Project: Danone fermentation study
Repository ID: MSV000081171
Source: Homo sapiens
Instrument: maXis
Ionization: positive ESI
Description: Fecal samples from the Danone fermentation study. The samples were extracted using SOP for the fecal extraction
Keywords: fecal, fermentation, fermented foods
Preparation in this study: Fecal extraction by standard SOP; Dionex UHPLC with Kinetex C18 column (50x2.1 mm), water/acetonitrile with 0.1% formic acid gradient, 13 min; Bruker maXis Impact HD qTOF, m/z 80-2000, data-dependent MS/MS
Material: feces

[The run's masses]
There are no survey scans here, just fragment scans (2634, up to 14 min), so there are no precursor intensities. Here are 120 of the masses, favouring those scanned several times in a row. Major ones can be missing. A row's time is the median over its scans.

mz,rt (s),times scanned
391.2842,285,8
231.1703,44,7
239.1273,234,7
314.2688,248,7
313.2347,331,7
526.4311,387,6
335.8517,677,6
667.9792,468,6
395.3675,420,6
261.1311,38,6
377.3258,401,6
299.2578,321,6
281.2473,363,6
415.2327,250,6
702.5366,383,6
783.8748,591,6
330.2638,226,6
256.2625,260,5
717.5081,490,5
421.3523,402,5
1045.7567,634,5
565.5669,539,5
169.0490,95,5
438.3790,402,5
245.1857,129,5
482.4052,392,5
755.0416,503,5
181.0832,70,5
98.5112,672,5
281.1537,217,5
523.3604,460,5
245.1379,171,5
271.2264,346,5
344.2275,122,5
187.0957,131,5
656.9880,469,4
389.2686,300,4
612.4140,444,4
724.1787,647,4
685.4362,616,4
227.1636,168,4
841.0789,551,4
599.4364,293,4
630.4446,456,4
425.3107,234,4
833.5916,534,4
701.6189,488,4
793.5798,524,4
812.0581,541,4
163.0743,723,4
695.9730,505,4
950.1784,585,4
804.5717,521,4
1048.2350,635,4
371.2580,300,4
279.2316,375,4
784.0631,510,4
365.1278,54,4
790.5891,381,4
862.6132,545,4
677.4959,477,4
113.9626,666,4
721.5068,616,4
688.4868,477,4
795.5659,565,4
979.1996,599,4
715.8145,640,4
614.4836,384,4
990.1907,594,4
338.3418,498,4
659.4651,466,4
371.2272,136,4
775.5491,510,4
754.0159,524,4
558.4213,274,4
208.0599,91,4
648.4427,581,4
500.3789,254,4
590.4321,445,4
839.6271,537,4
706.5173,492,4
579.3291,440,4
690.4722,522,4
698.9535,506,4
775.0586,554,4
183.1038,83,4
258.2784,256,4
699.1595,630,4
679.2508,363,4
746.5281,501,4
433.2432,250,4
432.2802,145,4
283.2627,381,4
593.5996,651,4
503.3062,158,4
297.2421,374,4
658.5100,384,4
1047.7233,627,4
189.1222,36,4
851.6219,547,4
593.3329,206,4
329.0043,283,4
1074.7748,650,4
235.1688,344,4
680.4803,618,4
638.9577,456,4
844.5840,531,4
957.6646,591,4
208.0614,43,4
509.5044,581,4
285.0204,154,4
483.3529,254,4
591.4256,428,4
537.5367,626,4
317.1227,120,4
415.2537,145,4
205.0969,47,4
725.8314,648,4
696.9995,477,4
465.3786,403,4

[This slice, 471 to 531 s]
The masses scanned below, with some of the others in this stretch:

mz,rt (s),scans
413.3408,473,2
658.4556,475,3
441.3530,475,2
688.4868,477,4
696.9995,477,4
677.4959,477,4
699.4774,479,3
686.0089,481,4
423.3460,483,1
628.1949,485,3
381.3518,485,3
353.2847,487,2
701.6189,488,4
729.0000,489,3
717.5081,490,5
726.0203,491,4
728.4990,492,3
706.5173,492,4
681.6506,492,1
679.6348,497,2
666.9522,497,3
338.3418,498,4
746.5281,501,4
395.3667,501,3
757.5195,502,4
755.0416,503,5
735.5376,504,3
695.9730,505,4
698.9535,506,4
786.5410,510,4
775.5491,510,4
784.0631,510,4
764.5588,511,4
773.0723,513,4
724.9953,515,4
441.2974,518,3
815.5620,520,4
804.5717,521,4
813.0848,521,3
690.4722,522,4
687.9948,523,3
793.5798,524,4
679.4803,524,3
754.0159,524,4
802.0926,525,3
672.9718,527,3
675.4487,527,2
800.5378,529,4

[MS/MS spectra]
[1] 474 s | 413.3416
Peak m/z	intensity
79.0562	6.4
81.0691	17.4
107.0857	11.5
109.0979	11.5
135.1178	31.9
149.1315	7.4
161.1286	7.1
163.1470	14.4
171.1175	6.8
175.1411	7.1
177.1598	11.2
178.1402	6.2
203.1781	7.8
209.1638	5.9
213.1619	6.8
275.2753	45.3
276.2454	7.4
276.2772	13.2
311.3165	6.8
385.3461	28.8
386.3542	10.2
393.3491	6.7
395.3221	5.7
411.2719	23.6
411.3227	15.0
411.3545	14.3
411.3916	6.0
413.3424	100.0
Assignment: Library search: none. No formula scored well. Losses from the precursor: CO to 385.3461. Low-mass fragments fit 163.1470 C12H19+, 149.1315 C11H17+, 107.0857 C8H11+, 81.0691 C6H9+.

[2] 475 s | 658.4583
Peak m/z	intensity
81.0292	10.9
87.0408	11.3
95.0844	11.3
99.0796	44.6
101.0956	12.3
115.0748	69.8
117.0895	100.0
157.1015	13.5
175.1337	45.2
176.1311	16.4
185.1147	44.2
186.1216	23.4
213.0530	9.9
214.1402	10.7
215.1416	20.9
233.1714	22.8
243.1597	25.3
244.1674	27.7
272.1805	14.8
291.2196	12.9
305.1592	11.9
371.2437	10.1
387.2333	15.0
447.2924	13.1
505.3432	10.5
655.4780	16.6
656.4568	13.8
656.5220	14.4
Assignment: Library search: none. No formula scored well. Low-mass fragments fit 115.0748 C6H11O2+, 101.0956 C6H13O+, 95.0844 C7H11+.

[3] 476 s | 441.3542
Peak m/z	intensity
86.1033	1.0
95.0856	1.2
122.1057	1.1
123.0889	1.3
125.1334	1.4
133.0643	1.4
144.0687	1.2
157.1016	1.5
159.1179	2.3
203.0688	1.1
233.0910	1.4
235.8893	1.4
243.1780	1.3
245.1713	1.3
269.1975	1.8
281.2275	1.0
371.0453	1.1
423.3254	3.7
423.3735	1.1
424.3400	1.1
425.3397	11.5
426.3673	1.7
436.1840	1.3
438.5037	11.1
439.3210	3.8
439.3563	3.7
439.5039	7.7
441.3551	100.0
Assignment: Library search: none. No formula scored well. Low-mass fragments fit 95.0856 C7H11+.

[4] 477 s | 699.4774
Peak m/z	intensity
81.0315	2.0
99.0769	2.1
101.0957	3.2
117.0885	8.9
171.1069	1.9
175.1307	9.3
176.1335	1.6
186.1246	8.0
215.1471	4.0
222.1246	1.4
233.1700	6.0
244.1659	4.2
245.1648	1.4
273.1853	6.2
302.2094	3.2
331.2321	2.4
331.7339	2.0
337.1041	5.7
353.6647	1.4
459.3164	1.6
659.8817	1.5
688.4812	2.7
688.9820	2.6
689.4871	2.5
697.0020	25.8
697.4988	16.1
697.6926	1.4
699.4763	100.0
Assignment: Tentative composition C40H68NaO8+. Another ion of the same compound would help confirm this.

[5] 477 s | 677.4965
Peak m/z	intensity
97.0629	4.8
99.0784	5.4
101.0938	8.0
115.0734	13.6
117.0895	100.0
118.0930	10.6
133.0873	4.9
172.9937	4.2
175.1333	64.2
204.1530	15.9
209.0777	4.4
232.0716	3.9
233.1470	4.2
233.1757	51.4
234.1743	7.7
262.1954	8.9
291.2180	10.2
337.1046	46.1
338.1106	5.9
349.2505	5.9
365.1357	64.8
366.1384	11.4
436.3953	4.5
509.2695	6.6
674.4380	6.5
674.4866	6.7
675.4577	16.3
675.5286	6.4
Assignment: Tentative composition C40H69O8+. This scan alone may not settle the call.

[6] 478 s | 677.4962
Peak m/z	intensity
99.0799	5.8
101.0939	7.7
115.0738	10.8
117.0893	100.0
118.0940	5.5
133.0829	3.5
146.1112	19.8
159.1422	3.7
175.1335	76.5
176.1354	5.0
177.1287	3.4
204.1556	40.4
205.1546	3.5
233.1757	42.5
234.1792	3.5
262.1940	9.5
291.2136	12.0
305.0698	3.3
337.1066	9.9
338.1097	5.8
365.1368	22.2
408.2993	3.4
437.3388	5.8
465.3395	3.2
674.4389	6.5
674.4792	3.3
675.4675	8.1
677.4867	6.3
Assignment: Tentative composition C40H69O8+. This scan alone may not settle the call.

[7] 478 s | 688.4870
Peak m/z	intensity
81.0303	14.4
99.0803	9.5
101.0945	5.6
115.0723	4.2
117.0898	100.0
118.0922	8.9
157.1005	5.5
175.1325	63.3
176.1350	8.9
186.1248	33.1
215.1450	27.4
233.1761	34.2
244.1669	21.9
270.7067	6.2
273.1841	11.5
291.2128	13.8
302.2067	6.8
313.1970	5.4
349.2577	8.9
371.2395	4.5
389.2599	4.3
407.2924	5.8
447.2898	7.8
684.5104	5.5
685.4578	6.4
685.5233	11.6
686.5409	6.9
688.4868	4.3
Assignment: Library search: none. No formula scored well. Low-mass fragments fit 157.1005 C12H13+, 99.0803 C6H11O+.

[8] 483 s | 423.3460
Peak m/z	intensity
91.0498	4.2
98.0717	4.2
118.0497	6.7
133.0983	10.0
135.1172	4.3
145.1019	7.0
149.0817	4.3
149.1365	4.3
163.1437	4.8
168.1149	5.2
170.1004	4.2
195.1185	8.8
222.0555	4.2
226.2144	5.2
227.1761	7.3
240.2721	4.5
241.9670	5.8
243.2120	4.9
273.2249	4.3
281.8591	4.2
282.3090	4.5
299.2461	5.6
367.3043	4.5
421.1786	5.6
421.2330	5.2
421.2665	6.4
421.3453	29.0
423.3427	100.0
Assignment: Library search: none. No formula scored well. Low-mass fragments fit 118.0497 C4H8NO3+.

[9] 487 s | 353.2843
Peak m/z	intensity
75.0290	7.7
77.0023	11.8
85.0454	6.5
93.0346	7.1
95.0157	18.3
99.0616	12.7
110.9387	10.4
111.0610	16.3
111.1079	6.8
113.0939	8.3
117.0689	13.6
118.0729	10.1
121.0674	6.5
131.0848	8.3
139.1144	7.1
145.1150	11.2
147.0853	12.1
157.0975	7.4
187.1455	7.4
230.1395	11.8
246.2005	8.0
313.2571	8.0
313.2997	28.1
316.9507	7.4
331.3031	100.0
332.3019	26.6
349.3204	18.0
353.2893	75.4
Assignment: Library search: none. No formula scored well. Low-mass fragments fit 131.0848 C10H11+, 117.0689 C9H9+.

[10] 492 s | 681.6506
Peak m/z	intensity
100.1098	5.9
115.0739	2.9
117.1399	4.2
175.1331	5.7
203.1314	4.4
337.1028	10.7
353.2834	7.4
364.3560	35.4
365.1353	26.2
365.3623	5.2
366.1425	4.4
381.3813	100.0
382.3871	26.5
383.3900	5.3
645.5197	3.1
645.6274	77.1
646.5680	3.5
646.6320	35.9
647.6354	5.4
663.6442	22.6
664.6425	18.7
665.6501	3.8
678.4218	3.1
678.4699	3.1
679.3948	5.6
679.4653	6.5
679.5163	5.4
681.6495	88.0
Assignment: C42H85N2O4+; most likely C42H84N2O4 as [M+H]+. No structure assigned. Confidence 0.96. Class: Fatty Acyls.
Possible structures for C42H84N2O4 [M+H]+ (probability): CCCCCCC(O)CCCCCCCCCCC(=O)NCCCCCCNC(=O)CCCCCCCCCCC(O)CCCCCC, p=51% | CCCCCCCCC(O)CCCCCCCCC(=O)NCCCCCCNC(=O)CCCCCCCCC(O)CCCCCCCC, p=4% | something else, p=45%
Fragment ions: 353.2834 = C25H37O+ | 364.3560 = C24H46NO+ | 381.3813 = C24H49N2O+ | 645.6274 = C42H81N2O2+ loss of 2 H2O | 681.6495 = precursor

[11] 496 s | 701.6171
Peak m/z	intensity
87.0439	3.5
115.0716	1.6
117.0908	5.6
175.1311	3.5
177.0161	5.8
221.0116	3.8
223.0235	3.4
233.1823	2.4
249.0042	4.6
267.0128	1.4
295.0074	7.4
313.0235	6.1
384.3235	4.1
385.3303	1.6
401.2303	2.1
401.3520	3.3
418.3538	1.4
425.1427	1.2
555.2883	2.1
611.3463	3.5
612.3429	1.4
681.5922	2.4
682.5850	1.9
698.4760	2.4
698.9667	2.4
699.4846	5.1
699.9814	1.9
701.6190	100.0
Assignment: Tentative composition C44H81N2O4+. This scan alone may not settle the call.

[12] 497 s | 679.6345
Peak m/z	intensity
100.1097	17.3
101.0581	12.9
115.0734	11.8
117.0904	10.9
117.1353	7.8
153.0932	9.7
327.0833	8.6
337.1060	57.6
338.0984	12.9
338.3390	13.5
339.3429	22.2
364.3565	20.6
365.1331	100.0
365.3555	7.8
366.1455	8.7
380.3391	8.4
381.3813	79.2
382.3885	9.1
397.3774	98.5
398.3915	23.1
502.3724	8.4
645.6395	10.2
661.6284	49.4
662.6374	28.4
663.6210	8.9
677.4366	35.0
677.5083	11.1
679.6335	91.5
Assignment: Tentative composition C42H83N2O4+.

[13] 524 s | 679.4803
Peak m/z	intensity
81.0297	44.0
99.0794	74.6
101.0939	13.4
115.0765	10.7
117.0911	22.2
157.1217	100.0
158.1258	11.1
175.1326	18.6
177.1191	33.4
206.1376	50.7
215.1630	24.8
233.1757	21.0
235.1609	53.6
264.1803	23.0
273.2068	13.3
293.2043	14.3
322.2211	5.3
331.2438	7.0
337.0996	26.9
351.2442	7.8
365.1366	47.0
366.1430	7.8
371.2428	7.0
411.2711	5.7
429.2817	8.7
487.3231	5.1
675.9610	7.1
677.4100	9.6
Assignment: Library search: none. No formula scored well. Low-mass fragments fit 157.1217 C9H17O2+, 117.0911 C6H13O2+.

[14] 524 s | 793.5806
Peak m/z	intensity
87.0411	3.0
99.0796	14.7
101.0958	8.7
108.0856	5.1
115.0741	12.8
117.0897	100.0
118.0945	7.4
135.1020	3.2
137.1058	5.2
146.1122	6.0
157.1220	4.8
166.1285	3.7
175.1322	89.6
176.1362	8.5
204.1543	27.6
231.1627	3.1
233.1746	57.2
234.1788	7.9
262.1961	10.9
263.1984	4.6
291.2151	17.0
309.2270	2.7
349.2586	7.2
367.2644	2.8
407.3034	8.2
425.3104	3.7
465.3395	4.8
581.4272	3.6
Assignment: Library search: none. No formula scored well. Low-mass fragments fit 137.1058 C8H13N2+, 101.0958 C6H13O+.

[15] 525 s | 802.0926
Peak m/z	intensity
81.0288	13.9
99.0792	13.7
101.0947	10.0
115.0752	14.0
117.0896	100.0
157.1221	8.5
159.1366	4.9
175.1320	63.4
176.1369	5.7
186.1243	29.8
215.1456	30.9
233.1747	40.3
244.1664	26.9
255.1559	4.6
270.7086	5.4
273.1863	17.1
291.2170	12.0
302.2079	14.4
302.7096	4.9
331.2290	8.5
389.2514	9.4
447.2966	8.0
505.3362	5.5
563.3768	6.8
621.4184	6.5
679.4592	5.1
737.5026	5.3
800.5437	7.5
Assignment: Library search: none. No formula scored well. Low-mass fragments fit 157.1221 C9H17O2+, 115.0752 C6H11O2+.

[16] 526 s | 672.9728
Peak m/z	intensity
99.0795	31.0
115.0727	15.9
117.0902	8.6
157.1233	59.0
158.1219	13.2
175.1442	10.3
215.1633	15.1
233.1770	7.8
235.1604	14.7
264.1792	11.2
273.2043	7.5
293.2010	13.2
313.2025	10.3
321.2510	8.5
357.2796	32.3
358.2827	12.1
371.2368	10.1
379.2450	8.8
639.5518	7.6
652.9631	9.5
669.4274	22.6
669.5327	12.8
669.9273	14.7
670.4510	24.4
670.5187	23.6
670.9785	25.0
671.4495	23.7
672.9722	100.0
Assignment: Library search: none. No formula scored well. Losses from the precursor: HF to 652.9631.

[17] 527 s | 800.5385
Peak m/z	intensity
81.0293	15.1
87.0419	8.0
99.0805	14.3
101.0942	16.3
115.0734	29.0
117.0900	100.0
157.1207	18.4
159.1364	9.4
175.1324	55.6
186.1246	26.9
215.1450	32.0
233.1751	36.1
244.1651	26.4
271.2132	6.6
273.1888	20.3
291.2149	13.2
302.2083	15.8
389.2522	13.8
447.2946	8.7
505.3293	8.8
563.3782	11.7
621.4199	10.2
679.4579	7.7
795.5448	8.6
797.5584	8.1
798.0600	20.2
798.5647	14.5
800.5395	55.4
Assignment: Tentative composition C43H79NO10P+. This scan alone may not settle the call. Confidence 0.72.
Fragment ions: 99.0805 = C6H11O+ | 117.0900 = C6H13O2+ | 157.1207 = C9H17O2+ | 159.1364 = C9H19O2+ | 175.1324 = C9H19O3+ | 233.1751 = C15H23NO+• | 291.2149 = C15H31O5+ | 302.2083 = C19H28NO2+ | 389.2522 = C20H37O7+ | 800.5395 = precursor

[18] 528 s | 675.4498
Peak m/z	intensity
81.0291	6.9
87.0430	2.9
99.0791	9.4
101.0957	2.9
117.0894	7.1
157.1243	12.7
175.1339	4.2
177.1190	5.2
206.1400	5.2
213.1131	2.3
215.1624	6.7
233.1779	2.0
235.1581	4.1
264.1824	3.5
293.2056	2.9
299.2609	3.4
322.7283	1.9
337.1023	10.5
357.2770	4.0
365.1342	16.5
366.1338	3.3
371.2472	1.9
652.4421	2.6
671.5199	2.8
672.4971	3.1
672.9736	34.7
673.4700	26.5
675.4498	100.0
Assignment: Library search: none. No formula scored well. Low-mass fragments fit 101.0957 C6H13O+, 87.0430 C4H7O2+.

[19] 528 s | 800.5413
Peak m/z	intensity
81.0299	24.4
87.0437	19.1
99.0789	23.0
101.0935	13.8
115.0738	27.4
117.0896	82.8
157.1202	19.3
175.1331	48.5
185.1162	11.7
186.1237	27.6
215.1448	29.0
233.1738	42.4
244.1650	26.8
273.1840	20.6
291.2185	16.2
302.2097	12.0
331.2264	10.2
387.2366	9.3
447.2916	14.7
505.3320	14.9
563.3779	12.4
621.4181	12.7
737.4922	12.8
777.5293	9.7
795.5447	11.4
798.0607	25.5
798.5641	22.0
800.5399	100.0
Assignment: Tentative composition C43H79NO10P+. This scan alone may not settle the call. Confidence 0.72.
Fragment ions: 87.0437 = C4H7O2+ | 115.0738 = C6H11O2+ | 117.0896 = C6H13O2+ | 185.1162 = C10H17O3+ | 233.1738 = C12H25O4+ | 273.1840 = C18H25O2+ | 291.2185 = C18H29NO2+• | 302.2097 = C19H28NO2+ | 331.2264 = C21H31O3+ | 387.2366 = C20H35O7+ | 737.4922 = C41H72NO8P+• | 800.5399 = precursor

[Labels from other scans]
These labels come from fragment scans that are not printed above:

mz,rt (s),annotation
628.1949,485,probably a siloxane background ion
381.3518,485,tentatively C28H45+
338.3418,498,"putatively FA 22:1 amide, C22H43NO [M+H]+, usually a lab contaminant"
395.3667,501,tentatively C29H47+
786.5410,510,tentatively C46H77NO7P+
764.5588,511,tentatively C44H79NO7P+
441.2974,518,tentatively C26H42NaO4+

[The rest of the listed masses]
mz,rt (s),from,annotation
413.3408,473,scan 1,unlabelled
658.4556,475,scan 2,unlabelled
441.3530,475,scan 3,unlabelled
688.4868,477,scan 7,unlabelled
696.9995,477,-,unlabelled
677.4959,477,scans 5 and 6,tentatively C40H69O8+
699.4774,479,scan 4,tentatively C40H68NaO8+
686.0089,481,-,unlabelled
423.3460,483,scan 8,unlabelled
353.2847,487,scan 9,unlabelled
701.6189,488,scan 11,tentatively C44H81N2O4+
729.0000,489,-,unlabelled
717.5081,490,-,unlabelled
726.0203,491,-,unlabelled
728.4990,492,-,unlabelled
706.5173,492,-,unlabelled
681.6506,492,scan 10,probably C42H84N2O4 [M+H]+
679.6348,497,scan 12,tentatively C42H83N2O4+
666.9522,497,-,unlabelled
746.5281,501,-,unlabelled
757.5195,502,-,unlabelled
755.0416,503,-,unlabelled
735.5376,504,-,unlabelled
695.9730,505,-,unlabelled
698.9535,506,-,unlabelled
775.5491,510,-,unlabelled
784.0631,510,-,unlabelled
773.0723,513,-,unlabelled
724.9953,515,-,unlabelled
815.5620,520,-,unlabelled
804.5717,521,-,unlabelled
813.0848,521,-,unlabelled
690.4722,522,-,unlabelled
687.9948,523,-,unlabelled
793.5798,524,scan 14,unlabelled
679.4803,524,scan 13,unlabelled
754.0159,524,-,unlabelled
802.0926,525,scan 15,unlabelled
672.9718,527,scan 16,unlabelled
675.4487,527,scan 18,unlabelled
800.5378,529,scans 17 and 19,tentatively C43H79NO10P+